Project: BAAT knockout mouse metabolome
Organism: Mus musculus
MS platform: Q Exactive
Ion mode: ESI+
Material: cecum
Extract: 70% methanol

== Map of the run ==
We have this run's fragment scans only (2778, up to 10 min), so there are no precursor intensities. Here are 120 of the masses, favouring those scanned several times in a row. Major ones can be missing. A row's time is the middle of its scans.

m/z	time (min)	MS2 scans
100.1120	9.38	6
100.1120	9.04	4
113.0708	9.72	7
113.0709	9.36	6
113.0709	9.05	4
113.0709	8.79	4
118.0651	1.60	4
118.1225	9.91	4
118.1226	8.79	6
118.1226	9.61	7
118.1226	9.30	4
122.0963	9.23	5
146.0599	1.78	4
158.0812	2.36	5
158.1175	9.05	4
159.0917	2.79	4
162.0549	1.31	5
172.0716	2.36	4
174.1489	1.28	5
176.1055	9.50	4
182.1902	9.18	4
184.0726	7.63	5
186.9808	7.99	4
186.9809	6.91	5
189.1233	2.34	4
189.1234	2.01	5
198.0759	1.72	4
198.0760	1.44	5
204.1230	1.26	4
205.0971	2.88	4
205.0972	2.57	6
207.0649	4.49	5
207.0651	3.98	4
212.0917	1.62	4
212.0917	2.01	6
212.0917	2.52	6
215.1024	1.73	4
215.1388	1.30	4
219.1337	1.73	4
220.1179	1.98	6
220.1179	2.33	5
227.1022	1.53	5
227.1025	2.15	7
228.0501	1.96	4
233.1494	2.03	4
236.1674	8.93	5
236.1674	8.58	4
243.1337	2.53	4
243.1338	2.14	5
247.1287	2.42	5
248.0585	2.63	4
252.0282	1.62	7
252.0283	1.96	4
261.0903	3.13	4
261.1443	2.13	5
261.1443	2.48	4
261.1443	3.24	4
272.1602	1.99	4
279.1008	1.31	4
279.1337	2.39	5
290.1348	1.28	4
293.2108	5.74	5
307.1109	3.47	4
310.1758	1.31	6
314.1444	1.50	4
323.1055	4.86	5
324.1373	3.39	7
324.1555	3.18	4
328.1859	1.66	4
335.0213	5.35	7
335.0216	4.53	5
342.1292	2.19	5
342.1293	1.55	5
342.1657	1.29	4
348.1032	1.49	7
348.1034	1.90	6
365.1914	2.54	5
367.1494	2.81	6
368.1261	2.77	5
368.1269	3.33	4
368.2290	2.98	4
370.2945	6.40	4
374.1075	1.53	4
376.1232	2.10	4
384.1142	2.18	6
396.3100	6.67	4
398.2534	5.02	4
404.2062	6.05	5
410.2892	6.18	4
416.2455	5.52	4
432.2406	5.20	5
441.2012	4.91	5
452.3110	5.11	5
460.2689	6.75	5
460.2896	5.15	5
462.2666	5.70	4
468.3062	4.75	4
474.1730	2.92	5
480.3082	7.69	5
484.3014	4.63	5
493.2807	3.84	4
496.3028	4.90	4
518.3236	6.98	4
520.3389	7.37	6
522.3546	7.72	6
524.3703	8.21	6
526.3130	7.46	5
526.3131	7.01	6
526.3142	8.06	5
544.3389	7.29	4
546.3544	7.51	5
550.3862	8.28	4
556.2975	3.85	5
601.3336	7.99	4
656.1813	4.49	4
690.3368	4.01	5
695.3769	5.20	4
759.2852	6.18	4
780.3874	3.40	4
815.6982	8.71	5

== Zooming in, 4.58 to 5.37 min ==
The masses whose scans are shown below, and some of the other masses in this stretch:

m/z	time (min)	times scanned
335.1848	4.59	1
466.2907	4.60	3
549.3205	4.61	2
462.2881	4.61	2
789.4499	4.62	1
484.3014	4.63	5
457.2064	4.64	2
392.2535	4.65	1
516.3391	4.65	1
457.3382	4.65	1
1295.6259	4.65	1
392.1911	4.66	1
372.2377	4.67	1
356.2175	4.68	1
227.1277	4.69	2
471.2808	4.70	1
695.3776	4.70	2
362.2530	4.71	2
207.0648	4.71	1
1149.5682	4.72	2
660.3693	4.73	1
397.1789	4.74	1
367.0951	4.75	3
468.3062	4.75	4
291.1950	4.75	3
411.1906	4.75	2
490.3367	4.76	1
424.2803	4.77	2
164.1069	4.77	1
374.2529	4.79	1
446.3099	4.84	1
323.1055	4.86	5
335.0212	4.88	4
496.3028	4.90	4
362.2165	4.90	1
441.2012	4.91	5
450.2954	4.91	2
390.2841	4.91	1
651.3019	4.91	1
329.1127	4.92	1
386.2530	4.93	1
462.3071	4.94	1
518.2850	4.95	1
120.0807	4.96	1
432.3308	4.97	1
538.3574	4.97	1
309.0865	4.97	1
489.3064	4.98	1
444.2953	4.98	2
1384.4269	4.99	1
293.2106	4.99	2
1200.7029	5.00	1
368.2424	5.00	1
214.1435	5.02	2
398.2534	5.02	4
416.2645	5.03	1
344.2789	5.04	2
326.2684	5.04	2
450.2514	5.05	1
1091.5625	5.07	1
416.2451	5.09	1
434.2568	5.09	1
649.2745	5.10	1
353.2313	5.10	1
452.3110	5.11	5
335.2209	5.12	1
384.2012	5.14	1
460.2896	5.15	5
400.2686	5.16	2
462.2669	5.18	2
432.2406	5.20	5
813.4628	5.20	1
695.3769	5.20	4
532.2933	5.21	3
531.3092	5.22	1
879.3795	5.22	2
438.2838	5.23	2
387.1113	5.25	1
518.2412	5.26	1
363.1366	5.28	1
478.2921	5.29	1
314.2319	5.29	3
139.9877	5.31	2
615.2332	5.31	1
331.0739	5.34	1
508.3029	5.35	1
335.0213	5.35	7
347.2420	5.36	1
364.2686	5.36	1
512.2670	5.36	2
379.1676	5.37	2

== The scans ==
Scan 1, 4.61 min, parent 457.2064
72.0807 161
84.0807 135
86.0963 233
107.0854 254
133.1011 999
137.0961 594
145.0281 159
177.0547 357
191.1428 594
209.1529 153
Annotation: Mass differences fit C12H20O10 to 133.1011. Low-mass fragments fit 137.0961 C9H13O+, 133.1011 C10H13+, 107.0854 C8H11+, 86.0963 C5H12N+, 84.0807 C5H10N+, 72.0807 C4H10N+. Possible markers: 86.0963 (leucine or isoleucine immonium). No formula scored well. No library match.

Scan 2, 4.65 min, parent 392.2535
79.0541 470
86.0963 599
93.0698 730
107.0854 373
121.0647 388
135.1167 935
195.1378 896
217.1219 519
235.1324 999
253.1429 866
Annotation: Likely formula C21H33N3O4 ([M+H]+, ion C21H34N3O4+). Confidence 0.93.
Annotated peaks:
  m/z 79.0541 C6H7+
  m/z 86.0963 C5H12N+
  m/z 93.0698 C7H9+
  m/z 107.0854 C8H11+
  m/z 121.0647 C8H9O+
  m/z 135.1167 C10H15+
  m/z 195.1378 C12H19O2+
  m/z 217.1219 C14H17O2+
  m/z 235.1324 C14H19O3+
  m/z 253.1429 C14H21O4+

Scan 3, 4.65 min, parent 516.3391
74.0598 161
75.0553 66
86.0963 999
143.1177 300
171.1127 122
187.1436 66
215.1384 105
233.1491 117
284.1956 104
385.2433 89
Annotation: Likely formula C24H45N5O7 ([M+H]+, ion C24H46N5O7+). Confidence 0.99. Likely class: Carboxylic acids and derivatives.
Annotated peaks:
  m/z 74.0598 C3H8NO+
  m/z 75.0553 C2H7N2O+
  m/z 86.0963 C5H12N+
  m/z 143.1177 C7H15N2O+
  m/z 171.1127 C8H15N2O2+
  m/z 187.1436 C9H19N2O2+
  m/z 215.1384 C10H19N2O3+
  m/z 233.1491 C10H21N2O4+
  m/z 284.1956 C14H26N3O3+
  m/z 385.2433 C18H33N4O5+

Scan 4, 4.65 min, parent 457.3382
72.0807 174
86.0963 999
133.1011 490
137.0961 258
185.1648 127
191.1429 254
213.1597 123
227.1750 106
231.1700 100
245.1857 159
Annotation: Likely formula C23H44N4O5 ([M+H]+, ion C23H45N4O5+). Confidence 0.97.
Annotated peaks:
  m/z 72.0807 C4H10N+
  m/z 86.0963 C5H12N+
  m/z 133.1011 C10H13+
  m/z 137.0961 C9H13O+
  m/z 185.1648 C10H21N2O+
  m/z 191.1429 C13H19O+
  m/z 213.1597 C11H21N2O2+
  m/z 227.1750 C12H23N2O2+
  m/z 231.1700 C11H23N2O3+
  m/z 245.1857 C12H25N2O3+

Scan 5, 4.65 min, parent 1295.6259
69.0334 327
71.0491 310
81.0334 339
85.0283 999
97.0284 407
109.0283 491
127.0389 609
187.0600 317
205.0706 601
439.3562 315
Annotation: Ion formula C61H99O29+; adduct and structure open. Confidence 0.99.
Annotated peaks:
  m/z 69.0334 C4H5O+
  m/z 71.0491 C4H7O+
  m/z 81.0334 C5H5O+
  m/z 85.0283 C4H5O2+
  m/z 97.0284 C5H5O2+
  m/z 109.0283 C6H5O2+
  m/z 127.0389 C6H7O3+
  m/z 187.0600 C8H11O5+
  m/z 205.0706 C8H13O6+
  m/z 439.3562 C30H47O2+

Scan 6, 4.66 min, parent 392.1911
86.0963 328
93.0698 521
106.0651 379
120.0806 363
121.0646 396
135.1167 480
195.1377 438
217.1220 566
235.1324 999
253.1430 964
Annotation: Ion formula C17H30NO9+; adduct and structure open. Confidence 0.98. Likely class: Carboxylic acids and derivatives.
Annotated peaks:
  m/z 93.0698 C7H9+
  m/z 121.0646 C8H9O+
  m/z 135.1167 C10H15+
  m/z 195.1377 C12H19O2+
  m/z 217.1220 C14H17O2+
  m/z 235.1324 C14H19O3+
  m/z 253.1430 C14H21O4+

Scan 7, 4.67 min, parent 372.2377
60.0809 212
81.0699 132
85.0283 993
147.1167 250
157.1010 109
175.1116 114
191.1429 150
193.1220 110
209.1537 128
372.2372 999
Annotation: Level 3: CAR 12:2;O2 | C19H33NO6 | [M+H]+. Only the carbons, unsaturation and extra oxygens of the chain are known.
Annotated peaks:
  m/z 60.0809 C3H10N+
  m/z 81.0699 C6H9+
  m/z 85.0283 C4H5O2+
  m/z 147.1167 C11H15+
  m/z 157.1010 C12H13+
  m/z 175.1116 C12H15O+
  m/z 191.1429 C13H19O+
  m/z 193.1220 C12H17O2+
  m/z 209.1537 C13H21O2+
  m/z 372.2372 C19H34NO6+ (precursor)

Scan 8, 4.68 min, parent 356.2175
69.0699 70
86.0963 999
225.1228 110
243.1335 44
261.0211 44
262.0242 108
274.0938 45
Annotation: Ion formula C17H30N3O5+; adduct and structure open. Another ion of the same compound would help confirm this. Confidence 0.90.
Annotated peaks:
  m/z 69.0699 C5H9+
  m/z 86.0963 C5H12N+
  m/z 225.1228 C11H17N2O3+
  m/z 243.1335 C11H19N2O4+

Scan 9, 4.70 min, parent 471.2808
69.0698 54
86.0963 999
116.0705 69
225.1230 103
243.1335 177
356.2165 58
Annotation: Likely formula C22H38N4O7 ([M+H]+, ion C22H39N4O7+). Confidence 0.98.
Annotated peaks:
  m/z 69.0698 C5H9+
  m/z 86.0963 C5H12N+
  m/z 116.0705 C5H10NO2+
  m/z 225.1230 C11H17N2O3+
  m/z 243.1335 C11H19N2O4+
  m/z 356.2165 C17H30N3O5+

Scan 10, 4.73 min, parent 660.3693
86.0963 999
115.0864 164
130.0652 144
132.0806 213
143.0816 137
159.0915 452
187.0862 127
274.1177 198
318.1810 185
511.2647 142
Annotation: Likely formula C32H49N7O8 ([M+H]+, ion C32H50N7O8+). Confidence 0.96. Likely class: Polypeptides.
Annotated peaks:
  m/z 86.0963 C5H12N+
  m/z 115.0864 C5H11N2O+
  m/z 130.0652 C9H8N+
  m/z 132.0806 C9H10N+
  m/z 143.0816 C6H11N2O2+
  m/z 159.0915 C10H11N2+
  m/z 187.0862 C11H11N2O+
  m/z 274.1177 C14H16N3O3+
  m/z 318.1810 C17H24N3O3+
  m/z 511.2647 C26H35N6O5+

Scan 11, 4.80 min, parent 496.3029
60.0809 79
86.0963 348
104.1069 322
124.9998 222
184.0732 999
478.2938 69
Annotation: [M+H]+ of PC 15:0, C23H46NO8P. Confidence 0.95.
Annotated peaks:
  m/z 60.0809 C3H10N+
  m/z 86.0963 C5H12N+
  m/z 104.1069 C5H14NO+
  m/z 124.9998 C2H6O4P+
  m/z 184.0732 C5H15NO4P+
  m/z 478.2938 C23H45NO7P+

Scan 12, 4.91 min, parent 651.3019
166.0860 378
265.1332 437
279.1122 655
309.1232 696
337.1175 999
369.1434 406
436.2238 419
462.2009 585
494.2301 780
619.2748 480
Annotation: Likely formula C34H42N4O9 ([M+H]+, ion C34H43N4O9+). Confidence 0.78.
Annotated peaks:
  m/z 166.0860 C9H12NO2+
  m/z 265.1332 C17H17N2O+
  m/z 279.1122 C17H15N2O2+
  m/z 309.1232 C18H17N2O3+
  m/z 337.1175 C19H17N2O4+
  m/z 369.1434 C20H21N2O5+
  m/z 462.2009 C26H28N3O5+
  m/z 494.2301 C29H34O7+•
  m/z 619.2748 C33H39N4O8+

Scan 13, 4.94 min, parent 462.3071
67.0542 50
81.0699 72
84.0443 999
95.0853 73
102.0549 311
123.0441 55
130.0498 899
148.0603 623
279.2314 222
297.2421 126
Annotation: Likely formula C23H43NO8 ([M+H]+, ion C23H44NO8+). Confidence 0.79.
Annotated peaks:
  m/z 67.0542 C5H7+
  m/z 81.0699 C6H9+
  m/z 84.0443 C4H6NO+
  m/z 95.0853 C7H11+
  m/z 102.0549 C4H8NO2+
  m/z 123.0441 C7H7O2+
  m/z 130.0498 C5H8NO3+
  m/z 148.0603 C5H10NO4+
  m/z 279.2314 C18H31O2+
  m/z 297.2421 C18H33O3+
Chance of each structure for C23H43NO8 [M+H]+:
  O=C(O)CCC(NC(=O)CCCCCCCC(O)C(O)CCCCCCCCO)C(=O)O (in silico), p=0.15
  something else, p=0.85

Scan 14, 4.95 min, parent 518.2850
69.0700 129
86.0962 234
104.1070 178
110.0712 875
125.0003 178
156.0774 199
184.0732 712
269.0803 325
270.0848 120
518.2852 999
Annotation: Comes out with scan 11, and the two masses fit one molecule, C23H46NO8P, as [M+H]+ there and [M+Na]+ here. From this scan alone: Low-mass fragments fit 110.0712 C5H8N3+, 104.1070 C5H14NO+, 86.0962 C5H12N+, 69.0700 C5H9+. Possible markers: 110.0712 (histidine immonium), 104.1070 (choline). Formula candidates: C27H40N3O7+, score 0.33. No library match.

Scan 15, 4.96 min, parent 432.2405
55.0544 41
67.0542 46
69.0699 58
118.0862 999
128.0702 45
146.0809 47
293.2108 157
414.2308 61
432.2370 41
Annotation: Tentative composition C21H38NO6S+. Confidence 0.64.
Annotated peaks:
  m/z 55.0544 C4H7+
  m/z 67.0542 C5H7+
  m/z 69.0699 C5H9+
  m/z 118.0862 C5H12NO2+
  m/z 128.0702 C6H10NO2+
  m/z 146.0809 C6H12NO3+
  m/z 293.2108 C18H29O3+
  m/z 414.2308 C21H36NO5S+
  m/z 432.2370 C21H38NO6S+ (precursor)

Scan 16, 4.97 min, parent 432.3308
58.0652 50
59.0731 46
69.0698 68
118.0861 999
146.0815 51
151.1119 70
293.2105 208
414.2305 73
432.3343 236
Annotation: Low-mass fragments fit 151.1119 C10H15O+, 146.0815 C6H12NO3+, 118.0861 C5H12NO2+, 69.0698 C5H9+. Formula candidates: C23H46NO6+, score 0.41. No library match.

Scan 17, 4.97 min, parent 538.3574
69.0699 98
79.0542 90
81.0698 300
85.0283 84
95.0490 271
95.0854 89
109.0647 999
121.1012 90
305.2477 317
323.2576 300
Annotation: Low-mass fragments fit 121.1012 C9H13+, 109.0647 C7H9O+, 95.0854 C7H11+, 95.0490 C6H7O+, 85.0283 C4H5O2+, 81.0698 C6H9+, 79.0542 C6H7+, 69.0699 C5H9+. No formula scored well. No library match.

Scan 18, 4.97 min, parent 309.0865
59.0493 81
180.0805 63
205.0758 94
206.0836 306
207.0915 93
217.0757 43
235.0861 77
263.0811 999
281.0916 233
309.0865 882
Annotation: Likely Flazin, O=C(O)c1cc2c([nH]c3ccccc32)c(-c2ccc(CO)o2)n1 (C17H12N2O4, [M+H]+). Confidence 0.71. Likely class: Harmala alkaloids.
Annotated peaks:
  m/z 180.0805 C13H10N+
  m/z 205.0758 C14H9N2+
  m/z 206.0836 C14H10N2+•
  m/z 207.0915 C14H11N2+
  m/z 217.0757 C15H9N2+
  m/z 235.0861 C15H11N2O+
  m/z 263.0811 C16H11N2O2+
  m/z 281.0916 C16H13N2O3+
  m/z 309.0865 C17H13N2O4+ (precursor)
Chance of each structure for C17H12N2O4 [M+H]+:
  Flazin, O=C(O)c1cc2c([nH]c3ccccc32)c(-c2ccc(CO)o2)n1, p=0.71
  something else, p=0.29

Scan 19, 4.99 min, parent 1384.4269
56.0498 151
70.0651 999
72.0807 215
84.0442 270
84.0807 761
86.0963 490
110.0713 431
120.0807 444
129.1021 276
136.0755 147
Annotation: Low-mass fragments fit 136.0755 C8H10NO+, 129.1021 C6H13N2O+, 120.0807 C8H10N+, 110.0713 C5H8N3+, 86.0963 C5H12N+, 84.0807 C5H10N+, 84.0442 C4H6NO+, 72.0807 C4H10N+, 70.0651 C4H8N+, 56.0498 C3H6N+. Possible markers: 120.0807 (phenylalanine immonium), 110.0713 (histidine immonium), 86.0963 (leucine or isoleucine immonium). No formula scored well. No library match.

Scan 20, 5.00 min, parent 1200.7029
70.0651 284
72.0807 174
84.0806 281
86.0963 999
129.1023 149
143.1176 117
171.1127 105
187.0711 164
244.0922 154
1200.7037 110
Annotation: Low-mass fragments fit 171.1127 C8H15N2O2+, 143.1176 C7H15N2O+, 129.1023 C6H13N2O+, 86.0963 C5H12N+, 84.0806 C5H10N+, 72.0807 C4H10N+, 70.0651 C4H8N+. Possible markers: 86.0963 (leucine or isoleucine immonium), 84.0806 (lysine or pipecolate immonium), 70.0651 (proline immonium). No formula scored well. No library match.

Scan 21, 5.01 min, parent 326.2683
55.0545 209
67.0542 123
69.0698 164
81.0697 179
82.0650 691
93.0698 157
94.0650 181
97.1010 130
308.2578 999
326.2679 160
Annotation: A weak lead: SPB 19:3;O3, C19H35NO3, [M+H]+. Confidence 0.75.
Annotated peaks:
  m/z 55.0545 C4H7+
  m/z 67.0542 C5H7+
  m/z 69.0698 C5H9+
  m/z 81.0697 C6H9+
  m/z 82.0650 C5H8N+
  m/z 93.0698 C7H9+
  m/z 94.0650 C6H8N+
  m/z 97.1010 C7H13+
  m/z 308.2578 C19H34NO2+
  m/z 326.2679 C19H36NO3+ (precursor)

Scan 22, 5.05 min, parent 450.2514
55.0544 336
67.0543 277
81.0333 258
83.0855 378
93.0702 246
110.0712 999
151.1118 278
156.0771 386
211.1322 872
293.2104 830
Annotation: Tentative composition C21H40NO7S+. Another ion of the same compound would help confirm this. Confidence 0.68.
Annotated peaks:
  m/z 55.0544 C4H7+
  m/z 67.0543 C5H7+
  m/z 81.0333 C5H5O+
  m/z 83.0855 C6H11+
  m/z 93.0702 C7H9+
  m/z 151.1118 C10H15O+
  m/z 211.1322 C12H19O3+
  m/z 293.2104 C18H29O3+

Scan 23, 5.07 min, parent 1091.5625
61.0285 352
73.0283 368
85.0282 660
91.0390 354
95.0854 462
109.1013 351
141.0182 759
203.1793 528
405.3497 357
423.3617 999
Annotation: Low-mass fragments fit 141.0182 C6H5O4+, 109.1013 C8H13+, 95.0854 C7H11+, 91.0390 C3H7O3+, 85.0282 C4H5O2+, 73.0283 C3H5O2+, 61.0285 C2H5O2+. No formula scored well. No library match.

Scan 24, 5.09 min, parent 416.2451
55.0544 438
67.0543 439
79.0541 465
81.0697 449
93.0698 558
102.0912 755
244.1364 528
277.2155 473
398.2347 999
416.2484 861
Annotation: Mass differences fit H2O to 398.2347. Formula candidates: C21H38NO5S+, score 0.88. The first would be C21H37NO5S as [M+H]+. Assuming C21H38NO5S+: fragment formulas: 398.2347 C21H36NO4S+, 277.2155 C18H29O2+, 244.1364 C12H22NO2S+, 102.0912 C5H12NO+, 93.0698 C7H9+, 81.0697 C6H9+, 79.0541 C6H7+, 67.0543 C5H7+, 55.0544 C4H7+. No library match.

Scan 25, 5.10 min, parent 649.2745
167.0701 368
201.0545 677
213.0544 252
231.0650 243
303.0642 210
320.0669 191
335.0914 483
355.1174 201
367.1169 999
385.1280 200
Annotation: Likely formula C35H40N2O10 ([M+H]+, ion C35H41N2O10+). Confidence 0.82.
Annotated peaks:
  m/z 167.0701 C9H11O3+
  m/z 201.0545 C12H9O3+
  m/z 213.0544 C13H9O3+
  m/z 231.0650 C13H11O4+
  m/z 303.0642 C19H11O4+
  m/z 320.0669 C19H12O5+•
  m/z 335.0914 C20H15O5+
  m/z 355.1174 C20H19O6+
  m/z 367.1169 C21H19O6+
  m/z 385.1280 C21H21O7+
Chance of each structure for C35H40N2O10 [M+H]+:
  COc1cc(C=CC(=O)NCCCCNC(=O)C=Cc2cc(OC)c3c(c2)C(CO)C(c2cc(OC)c(O)c(OC)c2)O3)ccc1O (in silico), p=0.10
  something else, p=0.90

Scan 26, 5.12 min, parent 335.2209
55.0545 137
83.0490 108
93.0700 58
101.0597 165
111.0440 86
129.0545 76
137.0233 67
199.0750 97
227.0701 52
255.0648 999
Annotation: Ion formula C20H31O4+; adduct and structure open. Some main peaks are unassigned, so the spectrum may be mixed.

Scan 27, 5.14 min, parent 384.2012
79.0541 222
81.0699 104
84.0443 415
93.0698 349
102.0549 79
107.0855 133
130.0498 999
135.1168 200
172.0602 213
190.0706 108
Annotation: Tentative composition C19H30NO7+. Confidence 0.77.
Annotated peaks:
  m/z 79.0541 C6H7+
  m/z 81.0699 C6H9+
  m/z 84.0443 C4H6NO+
  m/z 93.0698 C7H9+
  m/z 102.0549 C4H8NO2+
  m/z 107.0855 C8H11+
  m/z 130.0498 C5H8NO3+
  m/z 135.1168 C10H15+
  m/z 172.0602 C7H10NO4+
  m/z 190.0706 C7H12NO5+
Chance of each structure for C19H29NO7 [M+H]+:
  CC(C)C(=O)OC1C=CCCC(C)(C(=O)NC(CCC(=O)O)C(=O)O)CC1, p=0.14
  something else, p=0.86

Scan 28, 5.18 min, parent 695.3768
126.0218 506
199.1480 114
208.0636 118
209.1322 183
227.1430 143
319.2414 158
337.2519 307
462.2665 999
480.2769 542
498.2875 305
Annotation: Ion formula C32H59N2O12S+; adduct and structure open. Confidence 0.92. Likely class: Steroids and steroid derivatives.
Annotated peaks:
  m/z 126.0218 C2H8NO3S+
  m/z 199.1480 C15H19+
  m/z 208.0636 C7H14NO4S+
  m/z 227.1430 C16H19O+
  m/z 498.2875 C26H44NO6S+

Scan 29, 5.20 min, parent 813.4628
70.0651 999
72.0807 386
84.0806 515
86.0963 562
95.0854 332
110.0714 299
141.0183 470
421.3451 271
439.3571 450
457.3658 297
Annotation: Low-mass fragments fit 141.0183 C6H5O4+, 110.0714 C5H8N3+, 95.0854 C7H11+, 86.0963 C5H12N+, 84.0806 C5H10N+, 72.0807 C4H10N+, 70.0651 C4H8N+. Possible markers: 110.0714 (histidine immonium), 84.0806 (lysine or pipecolate immonium), 70.0651 (proline immonium). No formula scored well. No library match.

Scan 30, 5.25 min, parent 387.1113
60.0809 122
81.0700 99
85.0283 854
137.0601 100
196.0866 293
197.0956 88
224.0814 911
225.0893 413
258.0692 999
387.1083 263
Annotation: Tentative composition C18H19N4O4S+. Confidence 0.54.
Annotated peaks:
  m/z 60.0809 C3H10N+
  m/z 81.0700 C6H9+
  m/z 85.0283 C4H5O2+
  m/z 137.0601 C8H9O2+
  m/z 196.0866 C12H10N3+
  m/z 224.0814 C13H10N3O+
  m/z 258.0692 C13H12N3OS+
  m/z 387.1083 C18H19N4O4S+ (precursor)

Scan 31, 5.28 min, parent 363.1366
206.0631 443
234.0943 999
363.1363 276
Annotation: Tentative composition C18H23N2O4S+. Confidence 0.82.
Annotated peaks:
  m/z 206.0631 C11H12NOS+
  m/z 234.0943 C13H16NOS+
  m/z 363.1363 C18H23N2O4S+ (precursor)

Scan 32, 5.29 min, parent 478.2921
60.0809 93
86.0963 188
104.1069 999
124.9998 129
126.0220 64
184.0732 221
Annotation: Likely formula C23H44NO7P ([M+H]+, ion C23H45NO7P+). Confidence 0.85. Likely class: Glycerophospholipids.
Annotated peaks:
  m/z 60.0809 C3H10N+
  m/z 86.0963 C5H12N+
  m/z 104.1069 C5H14NO+
  m/z 124.9998 C2H6O4P+
  m/z 184.0732 C5H15NO4P+

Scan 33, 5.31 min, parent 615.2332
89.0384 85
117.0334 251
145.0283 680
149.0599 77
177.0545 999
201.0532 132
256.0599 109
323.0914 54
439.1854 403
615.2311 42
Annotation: Tentative composition C34H35N2O9+. Confidence 0.78.
Annotated peaks:
  m/z 89.0384 C7H5+
  m/z 117.0334 C8H5O+
  m/z 145.0283 C9H5O2+
  m/z 149.0599 C9H9O2+
  m/z 177.0545 C10H9O3+
  m/z 256.0599 C14H10NO4+
  m/z 323.0914 C19H15O5+
  m/z 439.1854 C24H27N2O6+
  m/z 615.2311 C34H35N2O9+ (precursor)

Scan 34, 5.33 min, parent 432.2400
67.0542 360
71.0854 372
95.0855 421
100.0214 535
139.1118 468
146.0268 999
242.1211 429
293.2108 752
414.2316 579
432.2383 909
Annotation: Formula candidates: C21H38NO6S+, score 0.64. The first would be C21H37NO6S as [M+H]+. Assuming C21H38NO6S+: fragments: 414.2316 C21H36NO5S+, 293.2108 C18H29O3+, 242.1211 C12H20NO2S+, 146.0268 C5H8NO2S+, 139.1118 C9H15O+, 100.0214 C4H6NS+, 95.0855 C7H11+, 71.0854 C5H11+, 67.0542 C5H7+. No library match.

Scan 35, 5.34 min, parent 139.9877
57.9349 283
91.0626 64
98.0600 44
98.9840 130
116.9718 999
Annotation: Reads as inorganic or metal-containing ion. Confidence 0.80.

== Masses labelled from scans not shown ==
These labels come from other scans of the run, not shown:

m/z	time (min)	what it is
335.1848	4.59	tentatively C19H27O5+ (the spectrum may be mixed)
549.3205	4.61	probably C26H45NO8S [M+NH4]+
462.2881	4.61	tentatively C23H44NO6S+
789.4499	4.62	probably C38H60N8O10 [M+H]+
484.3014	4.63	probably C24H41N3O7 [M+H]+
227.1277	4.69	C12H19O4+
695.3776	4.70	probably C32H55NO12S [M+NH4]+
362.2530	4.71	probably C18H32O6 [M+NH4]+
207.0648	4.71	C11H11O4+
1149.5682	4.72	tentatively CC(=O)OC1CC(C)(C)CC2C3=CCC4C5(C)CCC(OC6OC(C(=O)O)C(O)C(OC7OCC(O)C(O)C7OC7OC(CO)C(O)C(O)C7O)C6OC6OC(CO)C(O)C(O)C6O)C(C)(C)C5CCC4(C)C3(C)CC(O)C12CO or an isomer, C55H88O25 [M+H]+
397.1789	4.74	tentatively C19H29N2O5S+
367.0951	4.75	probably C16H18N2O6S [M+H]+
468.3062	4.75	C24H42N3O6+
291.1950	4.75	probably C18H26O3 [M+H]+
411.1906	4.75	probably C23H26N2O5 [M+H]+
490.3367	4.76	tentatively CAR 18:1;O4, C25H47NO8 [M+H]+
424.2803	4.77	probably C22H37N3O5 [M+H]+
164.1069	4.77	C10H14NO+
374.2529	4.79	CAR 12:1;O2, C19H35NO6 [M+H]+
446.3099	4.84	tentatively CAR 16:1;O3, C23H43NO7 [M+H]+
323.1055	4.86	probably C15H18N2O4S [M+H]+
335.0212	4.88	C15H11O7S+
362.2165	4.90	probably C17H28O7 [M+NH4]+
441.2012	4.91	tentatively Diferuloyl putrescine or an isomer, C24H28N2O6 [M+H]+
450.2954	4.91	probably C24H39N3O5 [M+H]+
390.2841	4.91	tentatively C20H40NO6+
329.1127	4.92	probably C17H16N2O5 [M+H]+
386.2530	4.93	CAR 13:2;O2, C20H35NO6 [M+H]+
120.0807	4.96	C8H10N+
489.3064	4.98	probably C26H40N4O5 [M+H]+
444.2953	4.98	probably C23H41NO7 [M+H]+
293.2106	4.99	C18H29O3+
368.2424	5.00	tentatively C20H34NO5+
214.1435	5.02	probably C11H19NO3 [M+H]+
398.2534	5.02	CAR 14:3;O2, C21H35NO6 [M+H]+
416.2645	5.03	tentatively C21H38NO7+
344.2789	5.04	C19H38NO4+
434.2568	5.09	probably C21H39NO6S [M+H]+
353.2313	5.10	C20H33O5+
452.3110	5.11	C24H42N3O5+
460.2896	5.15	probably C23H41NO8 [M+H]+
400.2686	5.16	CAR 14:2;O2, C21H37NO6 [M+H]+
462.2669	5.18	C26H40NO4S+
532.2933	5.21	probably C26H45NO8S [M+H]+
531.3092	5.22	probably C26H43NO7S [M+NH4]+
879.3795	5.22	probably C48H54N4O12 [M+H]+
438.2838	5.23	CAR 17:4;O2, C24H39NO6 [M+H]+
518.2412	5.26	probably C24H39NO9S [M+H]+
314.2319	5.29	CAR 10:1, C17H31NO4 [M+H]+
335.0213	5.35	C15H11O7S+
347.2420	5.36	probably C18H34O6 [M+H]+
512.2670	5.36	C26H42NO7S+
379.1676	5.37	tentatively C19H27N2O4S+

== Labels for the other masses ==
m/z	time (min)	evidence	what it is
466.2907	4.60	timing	probably [M+H-H2O]+ of the molecule that gives 484.3014 (C24H41N3O7)
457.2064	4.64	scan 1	unknown
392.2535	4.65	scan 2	probably C21H33N3O4 [M+H]+
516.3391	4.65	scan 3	probably C24H45N5O7 [M+H]+
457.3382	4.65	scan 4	probably C23H44N4O5 [M+H]+
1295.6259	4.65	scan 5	C61H99O29+
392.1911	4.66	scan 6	C17H30NO9+
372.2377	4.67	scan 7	CAR 12:2;O2, C19H33NO6 [M+H]+
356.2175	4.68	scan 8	probably C17H30N3O5+
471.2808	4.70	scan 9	probably C22H38N4O7 [M+H]+
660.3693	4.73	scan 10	probably C32H49N7O8 [M+H]+
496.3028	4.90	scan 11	PC 15:0, C23H46NO8P [M+H]+
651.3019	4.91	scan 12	probably C34H42N4O9 [M+H]+
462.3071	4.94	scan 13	probably C23H43NO8 [M+H]+
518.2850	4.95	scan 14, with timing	probably [M+Na]+ of the molecule that gives 496.3028 (PC 15:0)
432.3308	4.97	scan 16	unknown
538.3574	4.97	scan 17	unknown
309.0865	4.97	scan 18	likely Flazin, C17H12N2O4 [M+H]+
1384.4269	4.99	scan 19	unknown
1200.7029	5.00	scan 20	unknown
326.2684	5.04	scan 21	tentatively SPB 19:3;O3, C19H35NO3 [M+H]+
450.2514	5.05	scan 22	tentatively C21H40NO7S+
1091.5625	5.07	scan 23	unknown
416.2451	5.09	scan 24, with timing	probably [M+H-H2O]+ of the molecule that gives 434.2568 (C21H39NO6S)
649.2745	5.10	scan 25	probably C35H40N2O10 [M+H]+
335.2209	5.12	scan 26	probably C20H31O4+ (the spectrum may be mixed)
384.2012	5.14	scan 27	tentatively C19H30NO7+
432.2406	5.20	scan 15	tentatively C21H38NO6S+
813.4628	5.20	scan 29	unknown
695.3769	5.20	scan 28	C32H59N2O12S+
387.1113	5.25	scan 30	tentatively C18H19N4O4S+
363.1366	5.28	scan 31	tentatively C18H23N2O4S+
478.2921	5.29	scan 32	probably C23H44NO7P [M+H]+
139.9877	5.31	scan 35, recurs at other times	probably an inorganic or metal-containing ion (perhaps background, or a peak's tail)
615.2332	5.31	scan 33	tentatively C34H35N2O9+
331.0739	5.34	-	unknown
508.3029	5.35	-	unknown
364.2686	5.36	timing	probably [M+NH4]+ of the molecule that gives 347.2420 (C18H34O6)

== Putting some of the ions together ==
- At 4.63 min, 2 masses probably come from one molecule, C24H41N3O7: 484.3014 [M+H]+ and 466.2907 [M+H-H2O]+.
- At 4.90 min, 2 masses probably come from one molecule, PC 15:0 (C23H46NO8P): 496.3028 [M+H]+ and 518.2850 [M+Na]+.
- At 5.09 min, 2 masses probably come from one molecule, C21H39NO6S: 434.2568 [M+H]+ and 416.2451 [M+H-H2O]+.
- At 5.36 min, 2 masses probably come from one molecule, C18H34O6: 347.2420 [M+H]+ and 364.2686 [M+NH4]+.